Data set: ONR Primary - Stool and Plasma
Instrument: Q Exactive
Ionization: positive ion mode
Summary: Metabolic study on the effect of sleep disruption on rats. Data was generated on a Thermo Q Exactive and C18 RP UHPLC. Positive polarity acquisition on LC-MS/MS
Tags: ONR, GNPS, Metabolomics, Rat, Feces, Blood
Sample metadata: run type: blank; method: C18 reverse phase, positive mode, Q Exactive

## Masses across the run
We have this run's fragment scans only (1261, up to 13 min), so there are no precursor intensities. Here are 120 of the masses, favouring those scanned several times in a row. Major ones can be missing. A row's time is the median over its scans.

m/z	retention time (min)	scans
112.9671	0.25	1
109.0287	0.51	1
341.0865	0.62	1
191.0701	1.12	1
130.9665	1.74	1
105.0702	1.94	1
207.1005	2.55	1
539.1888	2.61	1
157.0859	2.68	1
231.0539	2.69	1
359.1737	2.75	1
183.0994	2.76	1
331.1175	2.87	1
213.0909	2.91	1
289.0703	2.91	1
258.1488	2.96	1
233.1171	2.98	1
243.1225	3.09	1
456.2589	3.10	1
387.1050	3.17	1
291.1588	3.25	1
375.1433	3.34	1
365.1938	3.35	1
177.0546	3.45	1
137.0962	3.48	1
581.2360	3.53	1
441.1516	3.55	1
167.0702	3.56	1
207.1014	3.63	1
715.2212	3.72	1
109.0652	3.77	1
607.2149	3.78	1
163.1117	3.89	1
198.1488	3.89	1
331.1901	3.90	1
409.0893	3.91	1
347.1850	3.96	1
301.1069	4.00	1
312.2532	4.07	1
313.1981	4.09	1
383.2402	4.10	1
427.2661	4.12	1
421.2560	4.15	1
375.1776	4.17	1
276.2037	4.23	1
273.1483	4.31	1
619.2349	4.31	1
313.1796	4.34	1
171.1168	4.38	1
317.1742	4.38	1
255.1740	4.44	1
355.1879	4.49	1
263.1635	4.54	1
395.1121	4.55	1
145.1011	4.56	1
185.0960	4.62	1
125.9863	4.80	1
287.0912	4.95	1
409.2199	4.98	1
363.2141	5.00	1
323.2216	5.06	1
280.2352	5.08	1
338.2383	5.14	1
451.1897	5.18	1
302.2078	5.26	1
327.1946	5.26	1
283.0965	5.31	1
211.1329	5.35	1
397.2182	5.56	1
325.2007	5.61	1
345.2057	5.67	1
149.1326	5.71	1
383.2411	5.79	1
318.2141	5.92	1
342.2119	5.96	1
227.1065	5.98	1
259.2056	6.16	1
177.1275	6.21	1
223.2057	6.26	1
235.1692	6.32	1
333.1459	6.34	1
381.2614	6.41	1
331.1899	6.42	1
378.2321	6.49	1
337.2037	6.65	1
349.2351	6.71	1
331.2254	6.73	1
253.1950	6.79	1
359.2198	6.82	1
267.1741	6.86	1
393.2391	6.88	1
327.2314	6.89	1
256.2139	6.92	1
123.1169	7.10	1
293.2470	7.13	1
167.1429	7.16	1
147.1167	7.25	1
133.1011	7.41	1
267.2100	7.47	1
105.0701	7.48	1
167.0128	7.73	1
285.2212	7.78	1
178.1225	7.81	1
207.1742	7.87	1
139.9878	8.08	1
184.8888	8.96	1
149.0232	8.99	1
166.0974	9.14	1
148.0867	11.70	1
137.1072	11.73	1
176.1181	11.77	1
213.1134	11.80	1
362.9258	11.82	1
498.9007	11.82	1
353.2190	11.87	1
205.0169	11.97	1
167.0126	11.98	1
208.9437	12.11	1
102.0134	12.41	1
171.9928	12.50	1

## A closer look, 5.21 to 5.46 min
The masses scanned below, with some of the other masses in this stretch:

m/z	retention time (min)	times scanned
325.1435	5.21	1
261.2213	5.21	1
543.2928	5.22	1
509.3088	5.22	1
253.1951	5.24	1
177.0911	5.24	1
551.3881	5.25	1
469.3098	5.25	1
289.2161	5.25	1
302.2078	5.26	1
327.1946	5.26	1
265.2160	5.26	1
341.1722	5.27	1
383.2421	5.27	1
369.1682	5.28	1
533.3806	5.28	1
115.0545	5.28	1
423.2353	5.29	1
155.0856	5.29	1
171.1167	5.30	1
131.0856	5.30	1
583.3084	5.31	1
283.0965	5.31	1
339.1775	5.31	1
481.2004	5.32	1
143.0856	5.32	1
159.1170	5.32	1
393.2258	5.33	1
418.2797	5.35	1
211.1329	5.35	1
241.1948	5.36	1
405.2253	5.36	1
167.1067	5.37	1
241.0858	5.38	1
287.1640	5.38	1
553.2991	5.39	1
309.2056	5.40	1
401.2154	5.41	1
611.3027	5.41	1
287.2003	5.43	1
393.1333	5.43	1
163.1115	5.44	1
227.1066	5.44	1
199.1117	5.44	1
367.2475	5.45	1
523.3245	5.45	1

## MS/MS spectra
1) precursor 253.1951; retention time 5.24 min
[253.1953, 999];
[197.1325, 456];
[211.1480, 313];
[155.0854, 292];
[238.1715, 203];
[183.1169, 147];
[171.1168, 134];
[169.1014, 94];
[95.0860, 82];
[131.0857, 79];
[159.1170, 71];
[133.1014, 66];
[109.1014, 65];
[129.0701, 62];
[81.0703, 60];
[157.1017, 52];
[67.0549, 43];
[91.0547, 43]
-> The ion is C19H25+. Confidence 1.00.
Annotated peaks:
- 67.0549: C5H7+ (C14H18 lost)
- 81.0703: C6H9+ (C13H16 lost)
- 91.0547: C7H7+ (C12H18 lost)
- 95.0860: C7H11+ (C12H14 lost)
- 109.1014: C8H13+ (C11H12 lost)
- 129.0701: C10H9+ (C9H16 lost)
- 131.0857: C10H11+ (C9H14 lost)
- 133.1014: C10H13+ (C9H12 lost)
- 155.0854: C12H11+ (C7H14 lost)
- 157.1017: C12H13+ (C7H12 lost)
- 159.1170: C12H15+ (C7H10 lost)
- 169.1014: C13H13+ (C6H12 lost)
- 171.1168: C13H15+ (C6H10 lost)
- 183.1169: C14H15+ (C5H10 lost)
- 197.1325: C15H17+ (C4H8 lost)
- 211.1480: C16H19+ (C3H6 lost)
- 238.1715: C18H22+•
- 253.1953: C19H25+ precursor

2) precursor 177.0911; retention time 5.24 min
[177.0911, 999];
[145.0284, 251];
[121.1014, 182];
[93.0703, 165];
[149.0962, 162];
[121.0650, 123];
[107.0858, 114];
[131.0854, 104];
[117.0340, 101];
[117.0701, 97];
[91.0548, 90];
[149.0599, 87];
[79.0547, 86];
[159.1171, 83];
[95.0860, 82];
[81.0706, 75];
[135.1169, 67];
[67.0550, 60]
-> The ion is C11H13O2+. Confidence 0.99.
Annotated peaks:
- 67.0550: C5H7+ (C6H6O2 lost)
- 79.0547: C6H7+ (C5H6O2 lost)
- 81.0706: C6H9+ (C5H4O2 lost)
- 91.0548: C7H7+ (C4H6O2 lost)
- 93.0703: C7H9+ (C4H4O2 lost)
- 95.0860: C7H11+ (C4H2O2 lost)
- 107.0858: C8H11+ (C3H2O2 lost)
- 117.0340: C8H5O+ (C3H8O lost)
- 117.0701: C9H9+ (C2H4O2 lost)
- 121.0650: C8H9O+ (C3H4O lost)
- 121.1014: C9H13+ (C2O2 lost)
- 131.0854: C10H11+ (CH2O2 lost)
- 149.0599: C9H9O2+ (C2H4 lost)
- 149.0962: C10H13O+ (CO lost)
- 177.0911: C11H13O2+ precursor

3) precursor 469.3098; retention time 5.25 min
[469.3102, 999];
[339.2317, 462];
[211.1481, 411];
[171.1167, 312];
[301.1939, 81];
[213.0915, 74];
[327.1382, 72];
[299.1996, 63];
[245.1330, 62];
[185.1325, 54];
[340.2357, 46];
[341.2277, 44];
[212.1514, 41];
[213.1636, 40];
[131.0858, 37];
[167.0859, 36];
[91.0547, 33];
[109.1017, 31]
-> Tentative formulas, best first: C33H41O2+, score 0.82. Assuming C33H41O2+: assigned product ions: 341.2277 C26H29+, 339.2317 C23H31O2+, 327.1382 C23H19O2+, 245.1330 C19H17+, 213.1636 C16H21+, 213.0915 C14H13O2+, 211.1481 C16H19+, 185.1325 C14H17+, 171.1167 C13H15+, 167.0859 C13H11+, 131.0858 C10H11+, 109.1017 C8H13+, 91.0547 C7H7+. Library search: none.

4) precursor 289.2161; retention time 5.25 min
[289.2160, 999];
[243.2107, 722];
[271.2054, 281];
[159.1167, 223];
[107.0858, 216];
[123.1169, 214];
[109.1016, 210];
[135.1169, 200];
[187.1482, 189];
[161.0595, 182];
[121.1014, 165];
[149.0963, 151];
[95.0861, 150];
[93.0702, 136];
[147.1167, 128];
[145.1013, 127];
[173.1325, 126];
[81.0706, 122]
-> The ion is C19H29O2+. Confidence 1.00.
Annotated peaks:
- 81.0706: C6H9+
- 93.0702: C7H9+ (C12H20O2 lost)
- 95.0861: C7H11+ (C12H18O2 lost)
- 107.0858: C8H11+ (C11H18O2 lost)
- 109.1016: C8H13+ (C11H16O2 lost)
- 121.1014: C9H13+ (C10H16O2 lost)
- 123.1169: C9H15+ (C10H14O2 lost)
- 135.1169: C10H15+ (C9H14O2 lost)
- 145.1013: C11H13+ (C8H16O2 lost)
- 147.1167: C11H15+ (C8H14O2 lost)
- 149.0963: C10H13O+ (C9H16O lost)
- 159.1167: C12H15+ (C7H14O2 lost)
- 161.0595: C10H9O2+ (C9H20 lost)
- 173.1325: C13H17+ (C6H12O2 lost)
- 187.1482: C14H19+ (C5H10O2 lost)
- 243.2107: C18H27+ (CH2O2 lost)
- 271.2054: C19H27O+ (H2O lost)
- 289.2160: C19H29O2+ precursor

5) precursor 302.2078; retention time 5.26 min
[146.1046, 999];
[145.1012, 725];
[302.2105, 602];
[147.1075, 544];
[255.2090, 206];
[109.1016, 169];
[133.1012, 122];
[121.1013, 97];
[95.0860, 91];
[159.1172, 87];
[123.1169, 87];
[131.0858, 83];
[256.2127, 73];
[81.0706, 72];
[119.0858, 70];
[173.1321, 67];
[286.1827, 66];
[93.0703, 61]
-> Low-mass fragments fit 133.1012 C10H13+, 123.1169 C9H15+, 121.1013 C9H13+, 119.0858 C9H11+, 109.1016 C8H13+, 95.0860 C7H11+, 93.0703 C7H9+, 81.0706 C6H9+. No confident formula. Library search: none.

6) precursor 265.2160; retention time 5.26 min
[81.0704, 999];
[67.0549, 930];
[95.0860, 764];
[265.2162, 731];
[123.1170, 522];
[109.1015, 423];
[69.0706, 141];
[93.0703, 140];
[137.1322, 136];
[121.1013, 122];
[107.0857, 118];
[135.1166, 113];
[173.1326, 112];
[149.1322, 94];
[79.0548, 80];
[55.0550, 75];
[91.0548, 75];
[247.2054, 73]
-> The ion is C17H29O2+. Confidence 1.00.
Annotated peaks:
- 55.0550: C4H7+
- 67.0549: C5H7+ (C12H22O2 lost)
- 69.0706: C5H9+ (C12H20O2 lost)
- 79.0548: C6H7+ (C11H22O2 lost)
- 81.0704: C6H9+ (C11H20O2 lost)
- 91.0548: C7H7+ (C10H22O2 lost)
- 93.0703: C7H9+ (C10H20O2 lost)
- 95.0860: C7H11+ (C10H18O2 lost)
- 107.0857: C8H11+ (C9H18O2 lost)
- 109.1015: C8H13+ (C9H16O2 lost)
- 121.1013: C9H13+ (C8H16O2 lost)
- 123.1170: C9H15+ (C8H14O2 lost)
- 135.1166: C10H15+ (C7H14O2 lost)
- 137.1322: C10H17+ (C7H12O2 lost)
- 149.1322: C11H17+ (C6H12O2 lost)
- 247.2054: C17H27O+ (H2O lost)
- 265.2162: C17H29O2+ precursor

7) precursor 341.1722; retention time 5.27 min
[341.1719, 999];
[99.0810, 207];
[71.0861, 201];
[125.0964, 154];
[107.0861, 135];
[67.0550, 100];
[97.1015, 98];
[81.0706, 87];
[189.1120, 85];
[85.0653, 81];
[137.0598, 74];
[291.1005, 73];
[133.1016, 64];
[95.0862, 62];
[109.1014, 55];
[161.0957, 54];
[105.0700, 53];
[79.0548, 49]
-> Best ion formula, uncertain: C19H26NaO4+. May be an in-source fragment. Confidence 0.72.
Annotated peaks:
- 67.0550: C5H7+
- 71.0861: C5H11+
- 79.0548: C6H7+
- 81.0706: C6H9+
- 85.0653: C5H9O+
- 95.0862: C7H11+
- 97.1015: C7H13+
- 99.0810: C6H11O+
- 105.0700: C8H9+
- 107.0861: C8H11+
- 109.1014: C8H13+
- 125.0964: C8H13O+
- 133.1016: C10H13+
- 137.0598: C8H9O2+
- 161.0957: C11H13O+ (C8H13NaO3 lost)
- 189.1120: C9H17O4+ (C10H9Na lost)
- 341.1719: C19H26NaO4+ precursor

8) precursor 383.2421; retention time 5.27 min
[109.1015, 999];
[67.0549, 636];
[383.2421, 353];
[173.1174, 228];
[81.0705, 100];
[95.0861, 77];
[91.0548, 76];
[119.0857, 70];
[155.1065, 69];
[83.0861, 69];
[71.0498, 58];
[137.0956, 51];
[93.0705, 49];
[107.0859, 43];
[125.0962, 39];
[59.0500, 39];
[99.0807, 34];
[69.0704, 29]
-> Tentative formulas, best first: C21H35O6+, score 0.64. Assuming C21H35O6+: peaks explained: 173.1174 C9H17O3+, 155.1065 C9H15O2+, 137.0956 C9H13O+, 119.0857 C9H11+, 109.1015 C8H13+, 107.0859 C8H11+, 95.0861 C7H11+, 93.0705 C7H9+, 91.0548 C7H7+, 83.0861 C6H11+, 81.0705 C6H9+, 71.0498 C4H7O+, 67.0549 C5H7+. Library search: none.

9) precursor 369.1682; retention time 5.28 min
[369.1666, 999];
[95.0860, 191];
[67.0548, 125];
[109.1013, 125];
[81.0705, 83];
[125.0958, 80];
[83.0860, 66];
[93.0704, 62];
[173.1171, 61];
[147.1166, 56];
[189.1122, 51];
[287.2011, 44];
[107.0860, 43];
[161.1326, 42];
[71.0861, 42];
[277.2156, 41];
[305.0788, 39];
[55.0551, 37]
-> Low-mass fragments fit 161.1326 C12H17+, 109.1013 C8H13+, 107.0860 C8H11+, 95.0860 C7H11+, 93.0704 C7H9+, 83.0860 C6H11+, 81.0705 C6H9+, 71.0861 C5H11+, 67.0548 C5H7+. Tentative formulas, best first: C16H26N4O4P+, score 0.21. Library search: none.

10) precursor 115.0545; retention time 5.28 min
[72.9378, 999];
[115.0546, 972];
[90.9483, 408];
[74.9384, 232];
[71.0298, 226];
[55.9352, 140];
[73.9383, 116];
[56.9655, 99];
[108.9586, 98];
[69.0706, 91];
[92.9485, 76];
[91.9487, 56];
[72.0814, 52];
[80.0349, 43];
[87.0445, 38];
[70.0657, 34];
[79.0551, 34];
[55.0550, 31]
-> No confident formula. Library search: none.

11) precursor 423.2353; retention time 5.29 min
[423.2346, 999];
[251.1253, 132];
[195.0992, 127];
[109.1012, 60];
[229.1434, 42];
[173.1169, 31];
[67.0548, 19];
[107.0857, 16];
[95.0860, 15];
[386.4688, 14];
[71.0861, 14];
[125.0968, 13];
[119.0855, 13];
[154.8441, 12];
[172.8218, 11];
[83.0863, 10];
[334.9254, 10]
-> Best ion formula, uncertain: C21H36NaO7+.
Annotated peaks:
- 67.0548: C5H7+
- 71.0861: C5H11+
- 83.0863: C6H11+
- 95.0860: C7H11+
- 107.0857: C8H11+
- 109.1012: C8H13+
- 119.0855: C9H11+
- 125.0968: C8H13O+
- 173.1169: C9H17O3+
- 195.0992: C9H16NaO3+
- 229.1434: C12H21O4+ (C9H15NaO3 lost)
- 251.1253: C12H20NaO4+ (C9H16O3 lost)
- 423.2346: C21H36NaO7+ precursor

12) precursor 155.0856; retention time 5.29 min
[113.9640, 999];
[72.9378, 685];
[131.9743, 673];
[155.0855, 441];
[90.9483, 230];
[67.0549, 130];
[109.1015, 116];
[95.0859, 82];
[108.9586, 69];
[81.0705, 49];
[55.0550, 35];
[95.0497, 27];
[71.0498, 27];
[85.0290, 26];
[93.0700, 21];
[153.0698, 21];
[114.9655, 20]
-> The ion is C12H11+. May be an in-source fragment. Some main peaks are unassigned, so the spectrum may be mixed.

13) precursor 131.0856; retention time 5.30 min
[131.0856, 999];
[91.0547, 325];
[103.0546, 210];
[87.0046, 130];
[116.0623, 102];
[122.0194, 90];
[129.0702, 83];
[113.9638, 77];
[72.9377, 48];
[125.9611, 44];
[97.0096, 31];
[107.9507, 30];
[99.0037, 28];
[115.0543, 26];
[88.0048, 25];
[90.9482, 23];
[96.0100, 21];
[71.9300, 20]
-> The ion is C10H11+. Confidence 0.94.
Annotated peaks:
- 91.0547: C7H7+ (C3H4 lost)
- 103.0546: C8H7+ (C2H4 lost)
- 115.0543: C9H7+ (CH4 lost)
- 116.0623: C9H8+•
- 131.0856: C10H11+ precursor

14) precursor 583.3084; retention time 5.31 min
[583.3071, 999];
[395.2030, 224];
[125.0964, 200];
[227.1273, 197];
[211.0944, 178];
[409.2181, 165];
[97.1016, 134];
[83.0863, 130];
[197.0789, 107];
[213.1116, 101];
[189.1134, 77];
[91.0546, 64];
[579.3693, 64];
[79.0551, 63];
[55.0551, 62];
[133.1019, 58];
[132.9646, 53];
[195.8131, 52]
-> Best ion formula, uncertain: C28H48NaO11+. Confidence 0.51.
Annotated peaks:
- 55.0551: C4H7+
- 79.0551: C6H7+
- 83.0863: C6H11+
- 91.0546: C7H7+
- 97.1016: C7H13+
- 125.0964: C8H13O+
- 133.1019: C10H13+
- 189.1134: C9H17O4+
- 197.0789: C8H14NaO4+
- 211.0944: C9H16NaO4+
- 583.3071: C28H48NaO11+ precursor

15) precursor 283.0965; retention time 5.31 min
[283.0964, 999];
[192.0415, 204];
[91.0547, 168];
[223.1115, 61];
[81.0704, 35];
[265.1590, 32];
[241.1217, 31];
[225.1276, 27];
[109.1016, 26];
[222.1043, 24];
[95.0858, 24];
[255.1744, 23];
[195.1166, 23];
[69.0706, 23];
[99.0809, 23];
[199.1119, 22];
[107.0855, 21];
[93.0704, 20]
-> The ion is C17H15O4+. Confidence 0.99.
Annotated peaks:
- 69.0706: C5H9+
- 81.0704: C6H9+
- 91.0547: C7H7+ (C10H8O4 lost)
- 93.0704: C7H9+ (C10H6O4 lost)
- 192.0415: C10H8O4+•
- 195.1166: C15H15+ (C2O4 lost)
- 199.1119: C14H15O+ (C3O3 lost)
- 222.1043: C16H14O+•
- 283.0964: C17H15O4+ precursor

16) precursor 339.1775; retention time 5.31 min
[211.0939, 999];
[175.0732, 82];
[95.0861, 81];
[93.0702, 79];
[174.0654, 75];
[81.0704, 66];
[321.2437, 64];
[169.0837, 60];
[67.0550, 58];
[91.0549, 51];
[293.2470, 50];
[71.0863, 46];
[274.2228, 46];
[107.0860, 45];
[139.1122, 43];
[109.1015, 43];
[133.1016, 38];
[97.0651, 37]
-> Low-mass fragments fit 95.0861 C7H11+, 93.0702 C7H9+, 91.0549 C7H7+, 81.0704 C6H9+. Tentative formulas, best first: C16H28NaO6+, score 0.09. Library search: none.

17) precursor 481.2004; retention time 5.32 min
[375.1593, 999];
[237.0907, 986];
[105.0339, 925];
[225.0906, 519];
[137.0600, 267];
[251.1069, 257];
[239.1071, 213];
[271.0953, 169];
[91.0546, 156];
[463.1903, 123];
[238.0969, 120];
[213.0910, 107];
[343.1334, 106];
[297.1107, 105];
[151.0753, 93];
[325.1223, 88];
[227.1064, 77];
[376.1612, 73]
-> Ion C31H29O5+, likely [M+H]+ of C31H28O5; structure open. Confidence 0.77.
Annotated peaks:
- 91.0546: C7H7+
- 105.0339: C7H5O+
- 137.0600: C8H9O2+
- 151.0753: C9H11O2+
- 213.0910: C14H13O2+
- 225.0906: C15H13O2+
- 227.1064: C15H15O2+
- 237.0907: C16H13O2+
- 239.1071: C16H15O2+
- 251.1069: C17H15O2+
- 325.1223: C23H17O2+ (C8H12O3 lost)
- 343.1334: C23H19O3+ (C8H10O2 lost)
- 375.1593: C24H23O4+ (C7H6O lost)
- 463.1903: C31H27O4+ (H2O lost)

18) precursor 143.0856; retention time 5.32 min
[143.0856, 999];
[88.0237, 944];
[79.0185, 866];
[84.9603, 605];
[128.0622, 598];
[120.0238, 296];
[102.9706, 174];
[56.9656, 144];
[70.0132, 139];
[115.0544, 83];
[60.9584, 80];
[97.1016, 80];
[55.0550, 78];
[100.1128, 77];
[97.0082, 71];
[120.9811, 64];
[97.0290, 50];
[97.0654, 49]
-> The ion is C11H11+. May be an in-source fragment. Some main peaks are unassigned, so the spectrum may be mixed.

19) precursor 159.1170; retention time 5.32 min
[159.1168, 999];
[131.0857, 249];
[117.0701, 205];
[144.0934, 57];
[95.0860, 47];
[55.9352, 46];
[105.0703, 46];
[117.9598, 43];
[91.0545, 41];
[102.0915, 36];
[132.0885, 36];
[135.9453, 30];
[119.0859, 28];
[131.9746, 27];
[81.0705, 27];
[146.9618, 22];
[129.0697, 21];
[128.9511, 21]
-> The ion is C12H15+. Confidence 1.00.
Annotated peaks:
- 81.0705: C6H9+ (C6H6 lost)
- 91.0545: C7H7+ (C5H8 lost)
- 95.0860: C7H11+ (C5H4 lost)
- 105.0703: C8H9+ (C4H6 lost)
- 117.0701: C9H9+ (C3H6 lost)
- 119.0859: C9H11+ (C3H4 lost)
- 129.0697: C10H9+ (C2H6 lost)
- 131.0857: C10H11+ (C2H4 lost)
- 144.0934: C11H12+•
- 159.1168: C12H15+ precursor
Structure candidates for C12H16O [M+H-H2O]+, most likely first:
- 4,6-dimethyl-1,2,3,4-tetrahydronaphthalen-1-ol, Cc1ccc2c(c1)C(C)CCC2O 9%
- 1,6-dimethyl-3,4-dihydro-2H-naphthalen-1-ol, Cc1ccc2c(c1)CCCC2(C)O 9%
- 4,5-dimethyl-1,2,3,4-tetrahydronaphthalen-1-ol, Cc1cccc2c1C(C)CCC2O 5%
- 2,2,5-trimethyl-1,3-dihydroinden-1-ol, Cc1ccc2c(c1)CC(C)(C)C2O 3%
- something else 74%

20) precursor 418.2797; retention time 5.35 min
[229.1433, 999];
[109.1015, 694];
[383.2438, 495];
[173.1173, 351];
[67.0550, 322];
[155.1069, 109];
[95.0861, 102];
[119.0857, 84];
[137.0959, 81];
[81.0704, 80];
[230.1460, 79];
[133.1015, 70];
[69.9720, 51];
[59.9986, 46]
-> Best ion formula, uncertain: C21H40NO7+.
Annotated peaks:
- 67.0550: C5H7+
- 81.0704: C6H9+
- 95.0861: C7H11+
- 109.1015: C8H13+
- 119.0857: C9H11+
- 133.1015: C10H13+
- 137.0959: C9H13O+
- 155.1069: C9H15O2+
- 173.1173: C9H17O3+
- 229.1433: C12H21O4+ (C9H19NO3 lost)
- 383.2438: C21H35O6+ (H2O + NH3 lost)

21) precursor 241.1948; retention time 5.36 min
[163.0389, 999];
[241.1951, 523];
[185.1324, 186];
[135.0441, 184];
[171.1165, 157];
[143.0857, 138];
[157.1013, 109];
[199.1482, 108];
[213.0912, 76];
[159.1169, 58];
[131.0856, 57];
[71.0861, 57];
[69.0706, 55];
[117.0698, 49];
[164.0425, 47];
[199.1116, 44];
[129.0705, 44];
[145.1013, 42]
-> Best ion formula, uncertain: C18H25+.

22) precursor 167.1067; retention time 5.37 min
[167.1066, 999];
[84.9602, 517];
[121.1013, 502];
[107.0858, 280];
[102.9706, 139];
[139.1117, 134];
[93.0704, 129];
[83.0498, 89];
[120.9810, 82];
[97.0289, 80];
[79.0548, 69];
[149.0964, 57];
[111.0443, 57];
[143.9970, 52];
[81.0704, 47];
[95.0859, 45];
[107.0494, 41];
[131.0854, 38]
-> The ion is C10H15O2+. Confidence 0.97.
Annotated peaks:
- 79.0548: C6H7+ (C4H8O2 lost)
- 81.0704: C6H9+ (C4H6O2 lost)
- 83.0498: C5H7O+ (C5H8O lost)
- 93.0704: C7H9+ (C3H6O2 lost)
- 95.0859: C7H11+ (C3H4O2 lost)
- 97.0289: C5H5O2+ (C5H10 lost)
- 107.0494: C7H7O+ (C3H8O lost)
- 107.0858: C8H11+ (C2H4O2 lost)
- 111.0443: C6H7O2+ (C4H8 lost)
- 121.1013: C9H13+ (CH2O2 lost)
- 131.0854: C10H11+ (2 H2O lost)
- 139.1117: C9H15O+ (CO lost)
- 149.0964: C10H13O+ (H2O lost)
- 167.1066: C10H15O2+ precursor
Structure candidates for C10H14O2 [M+H]+, most likely first:
- Camphorquinone, CC12CCC(C(=O)C1=O)C2(C)C 20%
- something else 80%

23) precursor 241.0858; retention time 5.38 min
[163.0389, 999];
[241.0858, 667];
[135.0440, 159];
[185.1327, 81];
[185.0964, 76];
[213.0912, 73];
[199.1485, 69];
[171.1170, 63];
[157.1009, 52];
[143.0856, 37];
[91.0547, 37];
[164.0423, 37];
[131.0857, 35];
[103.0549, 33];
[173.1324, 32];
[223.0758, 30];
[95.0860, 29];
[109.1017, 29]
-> The ion is C15H13O3+. Confidence 0.99.
Annotated peaks:
- 135.0440: C8H7O2+ (C7H6O lost)
- 157.1009: C12H13+ (C3O3 lost)
- 163.0389: C9H7O3+ (C6H6 lost)
- 185.0964: C13H13O+ (C2O2 lost)
- 213.0912: C14H13O2+ (CO lost)
- 241.0858: C15H13O3+ precursor

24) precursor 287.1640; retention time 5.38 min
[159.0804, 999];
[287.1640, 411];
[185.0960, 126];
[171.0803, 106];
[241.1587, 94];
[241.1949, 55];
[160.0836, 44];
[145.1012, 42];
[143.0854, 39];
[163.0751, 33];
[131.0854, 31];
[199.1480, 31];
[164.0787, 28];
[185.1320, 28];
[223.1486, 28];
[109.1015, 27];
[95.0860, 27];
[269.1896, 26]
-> Level 3: related to the [M+H]+ ion of 1,4a-dimethyl-9-oxo-7-propan-2-yl-3,4,10,10a-tetrahydro-2H-phenanthrene-1-carboxylic acid, CC(C)c1ccc2c(c1)C(=O)CC1C(C)(C(=O)O)CCCC21C, with -C2H4 (-28.0313 Da). 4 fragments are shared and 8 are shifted. That gives C18H22O3 ([M+H]+). The formula is firmer than the structure.
Annotated peaks:
- 131.0854: C10H11+ (C8H12O3 lost)
- 145.1012: C11H13+ (C7H10O3 lost)
- 159.0804: C11H11O+ (C7H12O2 lost)
- 171.0803: C12H11O+ (C6H12O2 lost)
- 185.0960: C13H13O+ (C5H10O2 lost)
- 199.1480: C15H19+ (C3H4O3 lost)
- 223.1486: C17H19+ (CH2O2 + H2O lost)
- 241.1587: C17H21O+ (CH2O2 lost)
- 287.1640: C18H23O3+ precursor

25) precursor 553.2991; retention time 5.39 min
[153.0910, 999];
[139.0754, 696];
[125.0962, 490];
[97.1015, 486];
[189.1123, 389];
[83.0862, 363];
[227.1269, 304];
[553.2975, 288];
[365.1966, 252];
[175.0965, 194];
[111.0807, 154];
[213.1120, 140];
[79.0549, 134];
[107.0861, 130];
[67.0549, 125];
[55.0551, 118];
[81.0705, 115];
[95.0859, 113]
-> Low-mass fragments fit 125.0962 C8H13O+, 111.0807 C7H11O+, 107.0861 C8H11+, 97.1015 C7H13+, 95.0859 C7H11+, 83.0862 C6H11+, 81.0705 C6H9+, 79.0549 C6H7+, 67.0549 C5H7+. No confident formula. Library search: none.

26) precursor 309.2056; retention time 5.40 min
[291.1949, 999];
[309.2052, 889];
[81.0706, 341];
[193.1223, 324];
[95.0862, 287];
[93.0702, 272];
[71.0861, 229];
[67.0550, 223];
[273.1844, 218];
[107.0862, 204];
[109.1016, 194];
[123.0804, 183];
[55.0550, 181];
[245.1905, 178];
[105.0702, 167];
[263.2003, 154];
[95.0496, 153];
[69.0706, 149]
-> The ion is C18H29O4+. Confidence 1.00.
Annotated peaks:
- 55.0550: C4H7+
- 67.0550: C5H7+
- 69.0706: C5H9+
- 71.0861: C5H11+
- 81.0706: C6H9+
- 93.0702: C7H9+
- 95.0496: C6H7O+
- 95.0862: C7H11+
- 105.0702: C8H9+
- 107.0862: C8H11+
- 109.1016: C8H13+
- 123.0804: C8H11O+ (C10H18O3 lost)
- 193.1223: C12H17O2+ (C6H12O2 lost)
- 245.1905: C17H25O+ (CH2O2 + H2O lost)
- 263.2003: C17H27O2+ (CH2O2 lost)
- 309.2052: C18H29O4+ precursor

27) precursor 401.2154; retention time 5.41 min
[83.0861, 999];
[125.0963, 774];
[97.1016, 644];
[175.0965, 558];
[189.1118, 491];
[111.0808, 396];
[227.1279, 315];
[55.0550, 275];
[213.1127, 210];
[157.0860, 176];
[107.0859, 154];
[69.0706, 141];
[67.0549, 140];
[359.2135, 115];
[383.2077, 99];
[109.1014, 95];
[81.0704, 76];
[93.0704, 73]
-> Best ion formula, uncertain: C20H33O8+. Confidence 0.70.
Annotated peaks:
- 55.0550: C4H7+
- 67.0549: C5H7+
- 69.0706: C5H9+
- 81.0704: C6H9+
- 83.0861: C6H11+
- 93.0704: C7H9+
- 97.1016: C7H13+
- 107.0859: C8H11+
- 109.1014: C8H13+
- 111.0808: C7H11O+
- 125.0963: C8H13O+
- 157.0860: C8H13O3+
- 175.0965: C8H15O4+
- 189.1118: C9H17O4+
- 213.1127: C11H17O4+ (C9H16O4 lost)
- 227.1279: C12H19O4+ (C8H14O4 lost)
- 383.2077: C20H31O7+ (H2O lost)

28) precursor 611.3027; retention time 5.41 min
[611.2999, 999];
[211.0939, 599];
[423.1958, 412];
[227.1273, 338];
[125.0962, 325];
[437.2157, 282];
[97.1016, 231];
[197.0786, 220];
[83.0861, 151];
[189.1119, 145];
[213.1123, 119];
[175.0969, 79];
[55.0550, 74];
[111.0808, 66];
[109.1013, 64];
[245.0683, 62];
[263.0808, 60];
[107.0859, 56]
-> Low-mass fragments fit 125.0962 C8H13O+, 111.0808 C7H11O+, 109.1013 C8H13+, 107.0859 C8H11+, 97.1016 C7H13+, 83.0861 C6H11+. No confident formula. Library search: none.

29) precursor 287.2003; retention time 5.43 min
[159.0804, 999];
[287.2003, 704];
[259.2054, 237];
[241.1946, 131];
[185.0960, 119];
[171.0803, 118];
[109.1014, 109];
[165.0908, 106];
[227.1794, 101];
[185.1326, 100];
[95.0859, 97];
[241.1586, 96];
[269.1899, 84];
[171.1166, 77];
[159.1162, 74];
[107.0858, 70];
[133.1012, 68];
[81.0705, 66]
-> The ion is C19H27O2+. Confidence 1.00.
Annotated peaks:
- 81.0705: C6H9+
- 95.0859: C7H11+ (C12H16O2 lost)
- 107.0858: C8H11+ (C11H16O2 lost)
- 109.1014: C8H13+ (C11H14O2 lost)
- 133.1012: C10H13+ (C9H14O2 lost)
- 159.0804: C11H11O+ (C8H16O lost)
- 165.0908: C10H13O2+ (C9H14 lost)
- 171.0803: C12H11O+ (C7H16O lost)
- 171.1166: C13H15+ (C6H12O2 lost)
- 185.0960: C13H13O+ (C6H14O lost)
- 185.1326: C14H17+ (C5H10O2 lost)
- 227.1794: C17H23+ (C2H4O2 lost)
- 241.1586: C17H21O+ (C2H6O lost)
- 259.2054: C18H27O+ (CO lost)
- 269.1899: C19H25O+ (H2O lost)
- 287.2003: C19H27O2+ precursor

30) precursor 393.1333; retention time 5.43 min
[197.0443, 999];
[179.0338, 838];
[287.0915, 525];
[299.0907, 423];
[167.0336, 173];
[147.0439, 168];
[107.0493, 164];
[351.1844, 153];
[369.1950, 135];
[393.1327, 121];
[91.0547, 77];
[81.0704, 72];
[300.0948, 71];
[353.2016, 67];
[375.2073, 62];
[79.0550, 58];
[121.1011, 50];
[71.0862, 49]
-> Ion C23H21O6+, likely [M+H]+ of C23H20O6; structure open. Confidence 0.95.
Annotated peaks:
- 71.0862: C5H11+
- 79.0550: C6H7+
- 81.0704: C6H9+
- 91.0547: C7H7+
- 107.0493: C7H7O+
- 121.1011: C9H13+
- 147.0439: C9H7O2+
- 167.0336: C8H7O4+
- 179.0338: C9H7O4+
- 197.0443: C9H9O5+ (C14H12O lost)
- 287.0915: C16H15O5+ (C7H6O lost)
- 393.1327: C23H21O6+ precursor
Structure candidates for C23H20O6 [M+H]+, most likely first:
- Methylphelligrin B, COc1cc(O)c2c(c1Cc1ccccc1O)OC(c1ccc(O)cc1)CC2=O 7%
- methylphelligrin A, COc1cc2c(c(O)c1Cc1ccccc1O)C(=O)CC(c1ccc(O)cc1)O2 7%
- COc1cc(O)c(Cc2ccccc2O)c(O)c1C(=O)C=Cc1ccc(O)cc1 7%
- COc1cc(O)c(Cc2ccccc2O)c2c1C(=O)CC(c1ccc(O)cc1)O2 (in silico) 5%
- something else 74%

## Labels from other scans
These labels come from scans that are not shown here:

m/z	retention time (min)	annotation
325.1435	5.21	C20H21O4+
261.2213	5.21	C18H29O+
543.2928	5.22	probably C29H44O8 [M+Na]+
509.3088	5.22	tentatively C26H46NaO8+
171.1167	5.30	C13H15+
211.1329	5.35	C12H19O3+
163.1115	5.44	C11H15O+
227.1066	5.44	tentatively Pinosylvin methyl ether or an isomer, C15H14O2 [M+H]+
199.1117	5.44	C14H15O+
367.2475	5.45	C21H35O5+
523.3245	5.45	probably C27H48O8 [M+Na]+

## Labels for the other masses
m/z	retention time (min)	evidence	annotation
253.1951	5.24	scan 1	C19H25+
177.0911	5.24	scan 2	C11H13O2+
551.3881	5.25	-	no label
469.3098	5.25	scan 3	no label
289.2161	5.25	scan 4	C19H29O2+
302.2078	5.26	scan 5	no label
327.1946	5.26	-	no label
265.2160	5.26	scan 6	C17H29O2+
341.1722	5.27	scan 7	tentatively C19H26NaO4+
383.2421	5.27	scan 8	no label
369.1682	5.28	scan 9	no label
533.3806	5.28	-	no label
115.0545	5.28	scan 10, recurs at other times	no label (perhaps background, or a peak's tail)
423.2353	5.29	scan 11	tentatively C21H36NaO7+
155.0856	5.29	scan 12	probably C12H11+ (the spectrum may be mixed)
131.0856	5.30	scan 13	C10H11+
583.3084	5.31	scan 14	tentatively C28H48NaO11+
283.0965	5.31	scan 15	C17H15O4+
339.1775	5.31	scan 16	no label
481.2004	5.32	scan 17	probably C31H28O5 [M+H]+
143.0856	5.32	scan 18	probably C11H11+ (the spectrum may be mixed)
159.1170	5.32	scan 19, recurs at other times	C12H15+ (perhaps background, or a peak's tail)
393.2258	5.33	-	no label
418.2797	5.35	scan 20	tentatively C21H40NO7+
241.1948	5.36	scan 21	tentatively C18H25+
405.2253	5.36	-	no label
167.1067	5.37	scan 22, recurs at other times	C10H15O2+ (perhaps background, or a peak's tail)
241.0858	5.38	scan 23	C15H13O3+
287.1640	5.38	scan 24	probably C18H22O3 [M+H]+
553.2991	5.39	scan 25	no label
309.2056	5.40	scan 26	C18H29O4+
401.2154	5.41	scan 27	tentatively C20H33O8+
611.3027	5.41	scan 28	no label
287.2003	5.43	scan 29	C19H27O2+
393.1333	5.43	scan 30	probably C23H20O6 [M+H]+